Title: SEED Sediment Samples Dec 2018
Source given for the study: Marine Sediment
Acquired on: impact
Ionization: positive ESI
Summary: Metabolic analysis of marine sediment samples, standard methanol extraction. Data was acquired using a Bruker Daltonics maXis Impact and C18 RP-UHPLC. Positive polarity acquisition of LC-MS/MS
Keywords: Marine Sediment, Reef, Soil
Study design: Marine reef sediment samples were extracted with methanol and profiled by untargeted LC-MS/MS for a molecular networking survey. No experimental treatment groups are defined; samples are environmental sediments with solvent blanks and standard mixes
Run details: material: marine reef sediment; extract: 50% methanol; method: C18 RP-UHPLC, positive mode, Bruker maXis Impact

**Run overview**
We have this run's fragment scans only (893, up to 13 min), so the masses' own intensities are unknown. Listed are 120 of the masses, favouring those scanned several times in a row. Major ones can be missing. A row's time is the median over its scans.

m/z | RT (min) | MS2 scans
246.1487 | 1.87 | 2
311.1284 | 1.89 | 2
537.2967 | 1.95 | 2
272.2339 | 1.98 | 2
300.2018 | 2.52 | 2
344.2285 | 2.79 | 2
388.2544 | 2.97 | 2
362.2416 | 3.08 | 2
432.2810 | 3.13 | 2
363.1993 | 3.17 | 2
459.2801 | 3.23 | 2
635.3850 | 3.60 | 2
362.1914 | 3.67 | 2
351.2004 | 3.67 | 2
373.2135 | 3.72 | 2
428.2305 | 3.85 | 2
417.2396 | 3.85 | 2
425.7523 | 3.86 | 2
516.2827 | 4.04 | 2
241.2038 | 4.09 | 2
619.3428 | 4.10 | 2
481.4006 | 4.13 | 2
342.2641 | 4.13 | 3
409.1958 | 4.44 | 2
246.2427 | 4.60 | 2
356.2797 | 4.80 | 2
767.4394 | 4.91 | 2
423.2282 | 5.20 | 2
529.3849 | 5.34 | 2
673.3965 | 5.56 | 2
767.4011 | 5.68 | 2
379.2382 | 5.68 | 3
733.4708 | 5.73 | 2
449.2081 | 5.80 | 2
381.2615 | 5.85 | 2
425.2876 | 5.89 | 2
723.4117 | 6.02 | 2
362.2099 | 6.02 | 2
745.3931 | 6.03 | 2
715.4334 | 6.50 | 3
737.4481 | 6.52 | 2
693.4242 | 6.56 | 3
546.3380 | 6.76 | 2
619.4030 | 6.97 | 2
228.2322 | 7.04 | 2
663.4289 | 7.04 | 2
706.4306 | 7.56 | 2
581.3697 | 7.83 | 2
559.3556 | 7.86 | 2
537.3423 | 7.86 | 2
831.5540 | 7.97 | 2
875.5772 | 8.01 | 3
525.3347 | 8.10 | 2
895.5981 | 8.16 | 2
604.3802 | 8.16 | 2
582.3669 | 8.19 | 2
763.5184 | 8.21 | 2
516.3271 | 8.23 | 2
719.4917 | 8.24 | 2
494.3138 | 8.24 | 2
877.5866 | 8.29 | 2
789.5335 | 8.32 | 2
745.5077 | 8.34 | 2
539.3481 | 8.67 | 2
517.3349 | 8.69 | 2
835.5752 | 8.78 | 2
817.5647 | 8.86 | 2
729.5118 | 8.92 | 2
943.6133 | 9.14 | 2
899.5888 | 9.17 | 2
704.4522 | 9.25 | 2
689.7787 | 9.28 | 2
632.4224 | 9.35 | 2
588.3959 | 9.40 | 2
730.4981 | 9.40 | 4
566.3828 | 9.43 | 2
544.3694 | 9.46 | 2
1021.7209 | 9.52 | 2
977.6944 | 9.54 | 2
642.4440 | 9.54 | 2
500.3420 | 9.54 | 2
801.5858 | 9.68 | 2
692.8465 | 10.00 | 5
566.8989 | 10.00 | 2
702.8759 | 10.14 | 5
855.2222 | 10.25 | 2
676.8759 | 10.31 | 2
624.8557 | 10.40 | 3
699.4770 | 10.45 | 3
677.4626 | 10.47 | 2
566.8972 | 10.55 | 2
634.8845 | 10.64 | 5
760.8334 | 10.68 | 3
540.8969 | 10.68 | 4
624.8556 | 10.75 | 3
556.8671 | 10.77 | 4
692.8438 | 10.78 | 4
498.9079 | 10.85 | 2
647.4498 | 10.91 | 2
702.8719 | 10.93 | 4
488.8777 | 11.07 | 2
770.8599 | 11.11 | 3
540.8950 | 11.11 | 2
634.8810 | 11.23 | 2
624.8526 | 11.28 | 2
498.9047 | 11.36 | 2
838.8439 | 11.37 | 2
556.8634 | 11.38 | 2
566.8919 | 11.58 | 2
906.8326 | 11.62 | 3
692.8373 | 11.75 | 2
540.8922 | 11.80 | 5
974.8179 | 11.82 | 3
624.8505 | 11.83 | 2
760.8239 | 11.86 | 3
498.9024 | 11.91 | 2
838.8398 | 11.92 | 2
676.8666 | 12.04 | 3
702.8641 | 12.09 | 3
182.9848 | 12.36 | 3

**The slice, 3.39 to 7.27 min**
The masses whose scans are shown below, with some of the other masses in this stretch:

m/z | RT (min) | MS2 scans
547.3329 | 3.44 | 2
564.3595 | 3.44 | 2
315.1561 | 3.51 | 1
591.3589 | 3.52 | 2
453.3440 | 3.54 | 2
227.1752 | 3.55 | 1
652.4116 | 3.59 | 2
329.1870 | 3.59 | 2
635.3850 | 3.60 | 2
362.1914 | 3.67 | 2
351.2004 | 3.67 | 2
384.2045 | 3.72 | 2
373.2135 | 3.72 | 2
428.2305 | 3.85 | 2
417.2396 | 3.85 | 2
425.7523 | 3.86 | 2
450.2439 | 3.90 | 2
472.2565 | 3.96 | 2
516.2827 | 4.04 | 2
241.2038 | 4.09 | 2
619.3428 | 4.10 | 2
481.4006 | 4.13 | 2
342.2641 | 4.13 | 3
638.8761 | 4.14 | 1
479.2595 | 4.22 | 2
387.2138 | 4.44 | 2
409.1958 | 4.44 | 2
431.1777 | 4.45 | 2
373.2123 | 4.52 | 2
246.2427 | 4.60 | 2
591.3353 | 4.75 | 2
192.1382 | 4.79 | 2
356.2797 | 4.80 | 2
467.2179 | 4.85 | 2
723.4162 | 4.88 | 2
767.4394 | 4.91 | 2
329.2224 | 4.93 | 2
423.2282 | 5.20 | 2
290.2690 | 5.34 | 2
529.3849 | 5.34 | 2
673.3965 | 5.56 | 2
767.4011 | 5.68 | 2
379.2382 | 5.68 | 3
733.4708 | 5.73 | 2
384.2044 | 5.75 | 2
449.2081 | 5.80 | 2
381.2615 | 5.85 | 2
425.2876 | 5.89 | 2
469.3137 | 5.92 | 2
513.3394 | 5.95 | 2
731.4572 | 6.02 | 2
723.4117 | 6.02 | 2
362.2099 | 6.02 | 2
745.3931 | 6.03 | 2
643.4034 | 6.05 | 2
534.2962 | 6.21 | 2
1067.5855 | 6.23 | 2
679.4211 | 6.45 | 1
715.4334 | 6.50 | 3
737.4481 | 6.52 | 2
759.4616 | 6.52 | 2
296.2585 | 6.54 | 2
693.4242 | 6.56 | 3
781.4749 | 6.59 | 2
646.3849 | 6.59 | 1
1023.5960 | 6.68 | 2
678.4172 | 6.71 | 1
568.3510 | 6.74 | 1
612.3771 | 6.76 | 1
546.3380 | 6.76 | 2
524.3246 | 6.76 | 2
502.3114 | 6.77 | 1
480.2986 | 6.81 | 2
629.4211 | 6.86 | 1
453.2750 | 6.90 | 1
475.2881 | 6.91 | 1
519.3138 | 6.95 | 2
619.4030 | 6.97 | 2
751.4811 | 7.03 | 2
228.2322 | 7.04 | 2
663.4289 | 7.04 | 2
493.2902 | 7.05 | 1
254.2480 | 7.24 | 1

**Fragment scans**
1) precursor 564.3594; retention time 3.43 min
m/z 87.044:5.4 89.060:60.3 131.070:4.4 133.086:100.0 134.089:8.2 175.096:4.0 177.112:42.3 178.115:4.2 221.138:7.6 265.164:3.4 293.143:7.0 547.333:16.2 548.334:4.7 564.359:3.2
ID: C24H50O13, seen as [M+NH4]+. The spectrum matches dodecaethylene glycol, OCCOCCOCCOCCOCCOCCOCCOCCOCCOCCOCCOCCO (MSI level 2).
Peaks:
87.044: C4H7O2+
89.060: C4H9O2+ (*CCOCCO)
131.070: C6H11O3+
133.086: C6H13O3+ (*CCOCCOCCO)
175.096: C8H15O4+
177.112: C8H17O4+ (*CCOCCOCCOCCO)
221.138: C10H21O5+ (*CCOCCOCCOCCOCCO)
265.164: C12H25O6+ (*CCOCCOCCOCCOCCOCCO)
547.333: C24H51O13+ loss of NH3
564.359: precursor

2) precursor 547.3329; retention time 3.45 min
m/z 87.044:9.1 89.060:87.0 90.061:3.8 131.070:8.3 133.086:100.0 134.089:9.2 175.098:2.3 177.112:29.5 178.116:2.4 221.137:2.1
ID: Comes out with scan 1, and together they fit one molecule, C24H50O13, as [M+NH4]+ there and [M+H]+ here. [M+H]+ of C24H50O13, probably dodecaethylene glycol, OCCOCCOCCOCCOCCOCCOCCOCCOCCOCCOCCOCCO. (p = 0.83).
Structure candidates for C24H50O13 [M+H]+, most likely first:
dodecaethylene glycol, OCCOCCOCCOCCOCCOCCOCCOCCOCCOCCOCCOCCO, p=83%
not listed, p=17%
Peaks:
87.044: C4H7O2+
89.060: C4H9O2+ (*CCOCCO)
131.070: C6H11O3+
133.086: C6H13O3+ (*CCOCCOCCO)
177.112: C8H17O4+ (*CCOCCOCCOCCO)

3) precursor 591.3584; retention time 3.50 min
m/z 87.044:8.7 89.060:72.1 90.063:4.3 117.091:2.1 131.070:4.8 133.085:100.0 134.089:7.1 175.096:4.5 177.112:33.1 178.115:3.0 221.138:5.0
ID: HO-PEG13-OH, C26H54O14, [M+H]+, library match (level 2). SMILES OCCOCCOCCOCCOCCOCCOCCOCCOCCOCCOCCOCCOCCO.
Peaks:
87.044: C4H7O2+
89.060: C4H9O2+ (*CCOCCO)
117.091: C6H13O2+
131.070: C6H11O3+
133.085: C6H13O3+ (*CCOCCOCCO)
175.096: C8H15O4+
177.112: C8H17O4+ (*CCOCCOCCOCCO)
221.138: C10H21O5+ (*CCOCCOCCOCCOCCO)

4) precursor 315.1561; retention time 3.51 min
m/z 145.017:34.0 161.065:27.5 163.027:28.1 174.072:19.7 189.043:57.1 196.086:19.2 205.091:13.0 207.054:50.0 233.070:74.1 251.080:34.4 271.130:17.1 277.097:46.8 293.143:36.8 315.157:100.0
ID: No confident match or formula.

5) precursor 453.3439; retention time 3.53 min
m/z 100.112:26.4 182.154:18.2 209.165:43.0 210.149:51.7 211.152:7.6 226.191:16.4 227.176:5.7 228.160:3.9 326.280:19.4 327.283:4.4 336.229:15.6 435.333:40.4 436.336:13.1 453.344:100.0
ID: Ion formula C24H45N4O4+; adduct and structure open. (p = 1.00).
Peaks:
100.112: C6H14N+
182.154: C11H20NO+
209.165: C12H21N2O+
210.149: C12H20NO2+
226.191: C12H24N3O+
228.160: C12H22NO3+
326.280: C18H36N3O2+
336.229: C18H30N3O3+
435.333: C24H43N4O3+ loss of H2O
453.344: precursor

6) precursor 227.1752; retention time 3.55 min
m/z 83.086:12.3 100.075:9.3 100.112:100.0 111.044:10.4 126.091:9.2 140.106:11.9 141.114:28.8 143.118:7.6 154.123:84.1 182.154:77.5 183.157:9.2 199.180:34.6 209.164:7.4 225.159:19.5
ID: Ion formula C12H23N2O2+; adduct and structure open. (p = 0.94).
Peaks:
83.086: C6H11+
100.075: C5H10NO+
100.112: C6H14N+
111.044: C6H7O2+
126.091: C7H12NO+
140.106: C8H14NO+ loss of C4H9NO
154.123: C9H16NO+ loss of C3H7NO
182.154: C11H20NO+ loss of CH3NO
199.180: C11H23N2O+ loss of CO
209.164: C12H21N2O+ loss of H2O

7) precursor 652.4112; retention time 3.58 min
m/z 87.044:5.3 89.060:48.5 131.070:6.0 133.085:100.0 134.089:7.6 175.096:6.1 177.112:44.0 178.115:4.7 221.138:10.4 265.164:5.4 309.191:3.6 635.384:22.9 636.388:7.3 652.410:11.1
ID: [M+NH4]+ of C28H58O15. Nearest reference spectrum HO-PEG14-OH, O(CCOCCOCCO)CCOCCOCCOCCOCCOCCOCCOCCOCCOCCOCCO; the fit is partial, so an isomer is as likely.
Peaks:
87.044: C4H7O2+
89.060: C4H9O2+
131.070: C6H11O3+
133.085: C6H13O3+
175.096: C8H15O4+
177.112: C8H17O4+
221.138: C10H21O5+
652.410: precursor

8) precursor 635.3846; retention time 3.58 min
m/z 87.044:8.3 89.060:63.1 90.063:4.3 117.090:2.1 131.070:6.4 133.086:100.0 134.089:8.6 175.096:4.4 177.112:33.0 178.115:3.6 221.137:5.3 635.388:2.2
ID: Elutes with scan 7, and the two masses fit one molecule, C28H58O15, as [M+NH4]+ there and [M+H]+ here. [M+H]+ of C28H58O15, probably HO-PEG14-OH, OCCOCCOCCOCCOCCOCCOCCOCCOCCOCCOCCOCCOCCOCCO. (p = 0.82).
Structure candidates for C28H58O15 [M+H]+, most likely first:
HO-PEG14-OH, OCCOCCOCCOCCOCCOCCOCCOCCOCCOCCOCCOCCOCCOCCO, p=82%
not listed, p=18%
Peaks:
87.044: C4H7O2+
89.060: C4H9O2+ (*CCOCCO)
131.070: C6H11O3+
133.086: C6H13O3+ (*CCOCCOCCO)
175.096: C8H15O4+
177.112: C8H17O4+ (*CCOCCOCCOCCO)
221.137: C10H21O5+ (*CCOCCOCCOCCOCCO)
635.388: precursor

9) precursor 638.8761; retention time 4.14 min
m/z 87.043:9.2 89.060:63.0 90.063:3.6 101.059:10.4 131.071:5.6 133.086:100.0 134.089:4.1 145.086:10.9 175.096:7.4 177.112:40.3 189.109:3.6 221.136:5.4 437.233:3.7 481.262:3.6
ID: Low-mass fragments fit 145.086 C7H13O3+, 133.086 C6H13O3+, 131.071 C6H11O3+, 101.059 C5H9O2+, 89.060 C4H9O2+, 87.043 C4H7O2+. Possible markers: 133.086 (polyethylene glycol unit), 89.060 (polyethylene glycol unit).

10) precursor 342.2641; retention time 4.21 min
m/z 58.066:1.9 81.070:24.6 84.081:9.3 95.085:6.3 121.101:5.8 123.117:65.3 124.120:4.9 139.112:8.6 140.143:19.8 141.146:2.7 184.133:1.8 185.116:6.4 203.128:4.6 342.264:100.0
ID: Ion formula C19H36NO4+; adduct and structure open. (p = 1.00).
Peaks:
81.070: C6H9+
84.081: C5H10N+
95.085: C7H11+
121.101: C9H13+
123.117: C9H15+
139.112: C9H15O+
140.143: C9H18N+
185.116: C10H17O3+
203.128: C10H19O4+
342.264: precursor

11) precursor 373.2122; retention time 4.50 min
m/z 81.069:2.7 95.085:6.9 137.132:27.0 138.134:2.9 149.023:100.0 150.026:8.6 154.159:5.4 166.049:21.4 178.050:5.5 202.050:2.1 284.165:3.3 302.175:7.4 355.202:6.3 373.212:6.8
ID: Likely formula C21H28N2O4 ([M+H]+, ion C21H29N2O4+). (p = 0.96).
Peaks:
95.085: C7H11+
137.132: C10H17+
149.023: C8H5O3+
154.159: C10H20N+
166.049: C8H8NO3+
178.050: C9H8NO3+
302.175: C18H24NO3+ loss of C3H5NO
355.202: C21H27N2O3+ loss of H2O
373.212: precursor

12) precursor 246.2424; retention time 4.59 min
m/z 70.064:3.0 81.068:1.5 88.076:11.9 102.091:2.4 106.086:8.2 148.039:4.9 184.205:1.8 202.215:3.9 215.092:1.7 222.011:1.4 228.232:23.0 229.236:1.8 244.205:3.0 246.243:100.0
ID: Ion formula C14H32NO2+; adduct and structure open. (p = 1.00).
Peaks:
184.205: C12H26N+ loss of C2H6O2
228.232: C14H30NO+ loss of H2O
246.243: precursor

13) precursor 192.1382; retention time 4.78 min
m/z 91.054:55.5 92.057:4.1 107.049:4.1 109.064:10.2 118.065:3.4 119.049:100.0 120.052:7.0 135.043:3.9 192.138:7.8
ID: Ion formula C12H18NO+; adduct and structure open. (p = 1.00). Likely class: Benzene and substituted derivatives.
Peaks:
91.054: C7H7+
107.049: C7H7O+ loss of C5H11N
109.064: C7H9O+ loss of C5H9N
119.049: C8H7O+ loss of C4H11N
192.138: precursor

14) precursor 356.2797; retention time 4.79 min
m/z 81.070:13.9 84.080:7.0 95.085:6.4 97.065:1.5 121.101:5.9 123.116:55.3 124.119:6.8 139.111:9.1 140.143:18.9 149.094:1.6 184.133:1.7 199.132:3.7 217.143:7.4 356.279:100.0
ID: Likely formula C20H37NO4 ([M+H]+, ion C20H38NO4+). (p = 0.97).
Structure candidates for C20H37NO4 [M+H]+, most likely first:
COC(=O)CCCCCCCCC(=O)OC1CC(C)(C)NC(C)(C)C1 (in silico), p=20%
not listed, p=80%
Peaks:
81.070: C6H9+
84.080: C5H10N+
95.085: C7H11+
121.101: C9H13+
123.116: C9H15+
139.111: C9H15O+
140.143: C9H18N+
217.143: C11H21O4+
356.279: precursor

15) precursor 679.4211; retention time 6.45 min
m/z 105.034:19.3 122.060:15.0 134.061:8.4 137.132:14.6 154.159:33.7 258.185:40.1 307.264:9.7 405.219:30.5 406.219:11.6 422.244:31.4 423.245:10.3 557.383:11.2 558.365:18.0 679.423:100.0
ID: Likely formula C42H54N4O4 ([M+H]+, ion C42H55N4O4+). (p = 0.77).
Peaks:
105.034: C7H5O+
122.060: C7H8NO+
134.061: C8H8NO+
137.132: C10H17+
154.159: C10H20N+
258.185: C17H24NO+
405.219: C28H27N3+•
422.244: C25H32N3O3+
557.383: C35H49N4O2+
679.423: precursor

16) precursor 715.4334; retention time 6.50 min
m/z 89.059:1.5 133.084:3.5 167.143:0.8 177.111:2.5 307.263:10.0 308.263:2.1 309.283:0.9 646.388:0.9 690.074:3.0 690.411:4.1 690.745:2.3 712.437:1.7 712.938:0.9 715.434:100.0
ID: Low-mass fragments fit 167.143 C11H19O+, 89.059 C4H9O2+.

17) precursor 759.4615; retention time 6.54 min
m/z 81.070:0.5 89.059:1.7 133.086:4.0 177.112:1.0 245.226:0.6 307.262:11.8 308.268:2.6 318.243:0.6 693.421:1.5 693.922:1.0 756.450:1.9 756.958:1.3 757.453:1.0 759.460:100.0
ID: Low-mass fragments fit 133.086 C6H13O3+, 89.059 C4H9O2+. Possible markers: 133.086 (polyethylene glycol unit).

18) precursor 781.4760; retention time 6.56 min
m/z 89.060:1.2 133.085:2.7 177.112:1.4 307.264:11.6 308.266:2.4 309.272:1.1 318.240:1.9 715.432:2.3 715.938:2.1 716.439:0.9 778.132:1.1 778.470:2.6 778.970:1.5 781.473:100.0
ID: Best ion formula, uncertain: C42H69O13+. A better scan would help confirm this. (p = 0.71).
Peaks:
89.060: C4H9O2+
133.085: C6H13O3+
177.112: C8H17O4+
307.264: C20H35O2+
781.473: precursor

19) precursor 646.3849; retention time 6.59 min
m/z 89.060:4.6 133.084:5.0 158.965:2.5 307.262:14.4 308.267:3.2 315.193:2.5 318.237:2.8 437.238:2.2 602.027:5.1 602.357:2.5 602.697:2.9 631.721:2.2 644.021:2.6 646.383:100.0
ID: Low-mass fragments fit 89.060 C4H9O2+. Possible markers: 89.060 (polyethylene glycol unit).

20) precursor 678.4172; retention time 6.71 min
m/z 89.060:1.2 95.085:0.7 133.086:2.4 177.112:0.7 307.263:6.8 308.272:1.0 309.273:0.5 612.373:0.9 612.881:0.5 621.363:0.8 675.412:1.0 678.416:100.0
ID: Low-mass fragments fit 133.086 C6H13O3+, 95.085 C7H11+. Possible markers: 133.086 (polyethylene glycol unit).

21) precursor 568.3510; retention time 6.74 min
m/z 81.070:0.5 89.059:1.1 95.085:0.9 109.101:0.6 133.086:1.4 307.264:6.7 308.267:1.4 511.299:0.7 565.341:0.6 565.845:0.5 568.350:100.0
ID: Low-mass fragments fit 133.086 C6H13O3+, 109.101 C8H13+, 95.085 C7H11+, 89.059 C4H9O2+, 81.070 C6H9+. Possible markers: 133.086 (polyethylene glycol unit), 89.059 (polyethylene glycol unit).

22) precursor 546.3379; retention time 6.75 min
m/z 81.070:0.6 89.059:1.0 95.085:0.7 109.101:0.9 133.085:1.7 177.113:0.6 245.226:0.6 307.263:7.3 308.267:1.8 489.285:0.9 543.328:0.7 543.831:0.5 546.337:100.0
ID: Low-mass fragments fit 109.101 C8H13+, 95.085 C7H11+, 89.059 C4H9O2+, 81.070 C6H9+.

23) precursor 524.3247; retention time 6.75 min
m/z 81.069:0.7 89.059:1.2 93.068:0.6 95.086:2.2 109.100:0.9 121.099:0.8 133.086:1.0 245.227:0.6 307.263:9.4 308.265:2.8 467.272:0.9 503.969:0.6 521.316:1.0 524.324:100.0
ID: Low-mass fragments fit 133.086 C6H13O3+, 95.086 C7H11+, 89.059 C4H9O2+.

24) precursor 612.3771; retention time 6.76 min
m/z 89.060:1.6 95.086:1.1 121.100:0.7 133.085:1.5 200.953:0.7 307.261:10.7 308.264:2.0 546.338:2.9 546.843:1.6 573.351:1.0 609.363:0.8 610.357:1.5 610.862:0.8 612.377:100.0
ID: Low-mass fragments fit 121.100 C9H13+, 95.086 C7H11+, 89.060 C4H9O2+. Possible markers: 89.060 (polyethylene glycol unit).

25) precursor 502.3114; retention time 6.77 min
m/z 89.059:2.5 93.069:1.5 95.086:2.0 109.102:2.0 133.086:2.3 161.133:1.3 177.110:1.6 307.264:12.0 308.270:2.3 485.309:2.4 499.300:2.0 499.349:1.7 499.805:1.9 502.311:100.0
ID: Low-mass fragments fit 133.086 C6H13O3+, 109.102 C8H13+, 93.069 C7H9+, 89.059 C4H9O2+. Possible markers: 133.086 (polyethylene glycol unit), 89.059 (polyethylene glycol unit).

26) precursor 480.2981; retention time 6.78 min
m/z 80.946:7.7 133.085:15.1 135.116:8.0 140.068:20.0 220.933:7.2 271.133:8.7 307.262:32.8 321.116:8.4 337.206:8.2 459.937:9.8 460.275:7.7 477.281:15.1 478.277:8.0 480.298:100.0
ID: Low-mass fragments fit 135.116 C10H15+, 133.085 C6H13O3+. Possible markers: 133.085 (polyethylene glycol unit).

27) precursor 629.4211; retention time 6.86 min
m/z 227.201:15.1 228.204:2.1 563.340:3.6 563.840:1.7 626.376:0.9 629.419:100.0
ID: Formula candidates: C41H57O5+, score 0.08.

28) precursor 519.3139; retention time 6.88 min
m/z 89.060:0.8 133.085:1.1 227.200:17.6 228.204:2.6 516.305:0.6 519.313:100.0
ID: Formula candidates: C30H47O5S+, score 0.58. The first would be C30H46O5S as [M+H]+.

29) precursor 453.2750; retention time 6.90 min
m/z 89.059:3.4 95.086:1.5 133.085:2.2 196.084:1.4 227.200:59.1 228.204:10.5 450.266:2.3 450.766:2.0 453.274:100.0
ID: Tentatively Repaglinide, CCOc1cc(CC(=O)NC(CC(C)C)c2ccccc2N2CCCCC2)ccc1C(=O)O (C27H36N2O4, [M+H]+). A better scan would help confirm this. (p = 0.56).
Structure candidates for C27H36N2O4 [M+H]+, most likely first:
Repaglinide, CCOc1cc(CC(=O)NC(CC(C)C)c2ccccc2N2CCCCC2)ccc1C(=O)O, p=56%
not listed, p=44%
Peaks:
227.200: C14H27O2+
453.274: precursor

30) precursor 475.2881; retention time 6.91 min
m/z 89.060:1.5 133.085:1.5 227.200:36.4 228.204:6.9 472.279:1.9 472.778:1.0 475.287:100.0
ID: Formula candidates: C22H44NaO9+, score 0.22; C28H43O4S+, score 0.13.

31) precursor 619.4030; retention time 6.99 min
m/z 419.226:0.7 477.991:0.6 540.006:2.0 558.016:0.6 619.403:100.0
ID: Best ion formula, uncertain: C30H60NaO11+. A better scan would help confirm this.

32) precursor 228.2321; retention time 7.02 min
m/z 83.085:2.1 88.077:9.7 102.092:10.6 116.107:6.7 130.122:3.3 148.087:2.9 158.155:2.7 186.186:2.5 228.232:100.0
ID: Ion formula C14H30NO+; adduct and structure open. A better scan would help confirm this.

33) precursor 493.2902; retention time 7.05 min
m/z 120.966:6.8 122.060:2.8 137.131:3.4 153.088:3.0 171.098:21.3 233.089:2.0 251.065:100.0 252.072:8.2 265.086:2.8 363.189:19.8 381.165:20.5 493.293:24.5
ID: Likely formula C22H47O8P ([M+Na]+, ion C22H47NaO8P+). (p = 0.82).
Peaks:
251.065: C7H17NaO6P+
363.189: C15H33NaO6P+
381.165: C14H31NaO8P+
493.293: precursor

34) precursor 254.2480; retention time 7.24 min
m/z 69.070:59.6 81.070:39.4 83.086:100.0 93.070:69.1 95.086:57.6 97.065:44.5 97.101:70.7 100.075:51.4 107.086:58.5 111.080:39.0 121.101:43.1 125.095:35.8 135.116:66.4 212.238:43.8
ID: Likely formula C16H31NO ([M+H]+, ion C16H32NO+). (p = 0.73).
Peaks:
69.070: C5H9+
81.070: C6H9+
83.086: C6H11+
93.070: C7H9+
95.086: C7H11+
97.065: C6H9O+
97.101: C7H13+
100.075: C5H10NO+
107.086: C8H11+
111.080: C7H11O+
121.101: C9H13+
125.095: C8H13O+
135.116: C10H15+
212.238: C14H30N+ loss of C2H2O

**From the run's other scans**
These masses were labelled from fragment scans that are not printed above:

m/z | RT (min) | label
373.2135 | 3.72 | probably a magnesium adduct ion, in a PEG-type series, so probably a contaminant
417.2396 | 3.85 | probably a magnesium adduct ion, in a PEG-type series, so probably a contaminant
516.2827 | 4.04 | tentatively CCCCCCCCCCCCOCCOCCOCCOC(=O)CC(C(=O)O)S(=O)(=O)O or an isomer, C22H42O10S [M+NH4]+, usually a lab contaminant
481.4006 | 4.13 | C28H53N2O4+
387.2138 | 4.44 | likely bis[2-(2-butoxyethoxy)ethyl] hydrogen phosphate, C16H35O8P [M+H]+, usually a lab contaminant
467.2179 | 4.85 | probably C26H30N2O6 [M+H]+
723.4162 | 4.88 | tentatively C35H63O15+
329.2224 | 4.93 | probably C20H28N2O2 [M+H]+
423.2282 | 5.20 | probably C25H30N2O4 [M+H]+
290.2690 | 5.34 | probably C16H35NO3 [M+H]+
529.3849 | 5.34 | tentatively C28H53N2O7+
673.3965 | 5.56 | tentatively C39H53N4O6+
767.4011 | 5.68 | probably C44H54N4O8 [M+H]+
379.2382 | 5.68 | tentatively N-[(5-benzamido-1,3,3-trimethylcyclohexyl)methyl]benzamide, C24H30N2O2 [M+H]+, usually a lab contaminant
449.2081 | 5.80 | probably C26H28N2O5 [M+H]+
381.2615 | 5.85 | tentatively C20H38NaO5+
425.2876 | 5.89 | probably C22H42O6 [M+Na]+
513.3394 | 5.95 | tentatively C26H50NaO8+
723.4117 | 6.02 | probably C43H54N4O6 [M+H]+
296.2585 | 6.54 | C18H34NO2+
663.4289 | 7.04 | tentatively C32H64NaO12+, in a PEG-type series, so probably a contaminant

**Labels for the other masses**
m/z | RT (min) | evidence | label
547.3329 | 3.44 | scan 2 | likely dodecaethylene glycol, C24H50O13 [M+H]+, usually a lab contaminant
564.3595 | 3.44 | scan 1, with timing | probably [M+NH4]+ of the molecule that gives 547.3329 (likely dodecaethylene glycol), usually a lab contaminant
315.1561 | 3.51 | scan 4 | unlabelled
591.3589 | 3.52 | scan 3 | putatively HO-PEG13-OH, C26H54O14 [M+H]+, usually a lab contaminant
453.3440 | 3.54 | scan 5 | C24H45N4O4+
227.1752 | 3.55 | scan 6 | C12H23N2O2+
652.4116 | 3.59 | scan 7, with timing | probably [M+NH4]+ of the molecule that gives 635.3850 (likely HO-PEG14-OH), usually a lab contaminant
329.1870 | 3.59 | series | probably an ethoxylated polymer, in a series with steps of C2H4O
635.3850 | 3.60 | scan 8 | likely HO-PEG14-OH, C28H58O15 [M+H]+, usually a lab contaminant
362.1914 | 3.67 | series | probably an ethoxylated polymer, in a series with steps of C2H4O
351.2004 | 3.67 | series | probably an ethoxylated polymer, in a series with steps of C2H4O
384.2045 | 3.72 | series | probably an ethoxylated polymer, in a series with steps of C2H4O
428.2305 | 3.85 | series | probably an ethoxylated polymer, in a series with steps of C2H4O
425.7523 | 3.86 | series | probably an ethoxylated polymer, in a series with steps of C2H4O
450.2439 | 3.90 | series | probably an ethoxylated polymer, in a series with steps of C2H4O
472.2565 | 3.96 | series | probably an ethoxylated polymer, in a series with steps of C2H4O
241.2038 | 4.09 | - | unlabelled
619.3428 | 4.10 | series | probably an ethoxylated polymer, in a series with steps of C2H4O
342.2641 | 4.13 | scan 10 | C19H36NO4+
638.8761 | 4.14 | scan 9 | unlabelled
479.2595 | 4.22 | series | probably an ethoxylated polymer, in a series with steps of C2H4O
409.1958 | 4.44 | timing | probably [M+Na]+ of the molecule that gives 387.2138 (C16H35O8P), usually a lab contaminant
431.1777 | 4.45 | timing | probably [M+2Na-H]+ of the molecule that gives 387.2138 (C16H35O8P), usually a lab contaminant
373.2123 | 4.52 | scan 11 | probably C21H28N2O4 [M+H]+
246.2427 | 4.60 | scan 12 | C14H32NO2+
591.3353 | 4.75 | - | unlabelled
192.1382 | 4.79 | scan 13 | C12H18NO+
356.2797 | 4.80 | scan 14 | probably C20H37NO4 [M+H]+
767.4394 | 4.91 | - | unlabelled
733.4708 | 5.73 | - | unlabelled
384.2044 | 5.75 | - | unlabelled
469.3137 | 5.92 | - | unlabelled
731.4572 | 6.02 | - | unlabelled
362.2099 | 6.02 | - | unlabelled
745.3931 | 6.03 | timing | probably [M+Na]+ of the molecule that gives 723.4117 (C43H54N4O6)
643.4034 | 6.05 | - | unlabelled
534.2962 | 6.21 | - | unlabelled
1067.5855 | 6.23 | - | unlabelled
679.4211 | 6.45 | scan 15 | probably C42H54N4O4 [M+H]+
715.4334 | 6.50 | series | probably an ethoxylated polymer, in a series with steps of C2H4O
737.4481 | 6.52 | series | probably an ethoxylated polymer, in a series with steps of C2H4O
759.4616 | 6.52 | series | probably an ethoxylated polymer, in a series with steps of C2H4O
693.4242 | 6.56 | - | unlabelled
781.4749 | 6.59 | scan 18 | tentatively C42H69O13+, in a PEG-type series, so probably a contaminant
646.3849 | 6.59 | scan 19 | unlabelled
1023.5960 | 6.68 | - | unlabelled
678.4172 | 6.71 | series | probably an ethoxylated polymer, in a series with steps of C2H4O
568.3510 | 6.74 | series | probably an ethoxylated polymer, in a series with steps of C2H4O
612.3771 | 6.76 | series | probably an ethoxylated polymer, in a series with steps of C2H4O
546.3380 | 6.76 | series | probably an ethoxylated polymer, in a series with steps of C2H4O
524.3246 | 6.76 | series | probably an ethoxylated polymer, in a series with steps of C2H4O
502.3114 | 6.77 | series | probably an ethoxylated polymer, in a series with steps of C2H4O
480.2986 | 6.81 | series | probably an ethoxylated polymer, in a series with steps of C2H4O
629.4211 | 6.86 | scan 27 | unlabelled
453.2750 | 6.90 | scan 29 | tentatively Repaglinide, C27H36N2O4 [M+H]+
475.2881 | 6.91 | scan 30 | unlabelled
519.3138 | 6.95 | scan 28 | unlabelled
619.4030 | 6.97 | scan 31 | tentatively C30H60NaO11+, in a PEG-type series, so probably a contaminant
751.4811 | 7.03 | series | probably an ethoxylated polymer, in a series with steps of C2H4O
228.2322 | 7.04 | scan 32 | probably C14H30NO+
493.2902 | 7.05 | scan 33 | probably C22H47O8P [M+Na]+
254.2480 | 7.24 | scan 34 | probably C16H31NO [M+H]+

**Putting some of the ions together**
- At 3.44 min, 2 masses probably come from one molecule, likely dodecaethylene glycol (C24H50O13), usually a lab contaminant: 547.3329 [M+H]+ and 564.3595 [M+NH4]+.
- At 3.60 min, 2 masses probably come from one molecule, likely HO-PEG14-OH (C28H58O15), usually a lab contaminant: 635.3850 [M+H]+ and 652.4116 [M+NH4]+.
- At 4.44 min, 3 masses probably come from one molecule, likely bis[2-(2-butoxyethoxy)ethyl] hydrogen phosphate (C16H35O8P), usually a lab contaminant: 387.2138 [M+H]+, 409.1958 [M+Na]+ and 431.1777 [M+2Na-H]+.
- At 6.02 min, 2 masses probably come from one molecule, C43H54N4O6: 723.4117 [M+H]+ and 745.3931 [M+Na]+.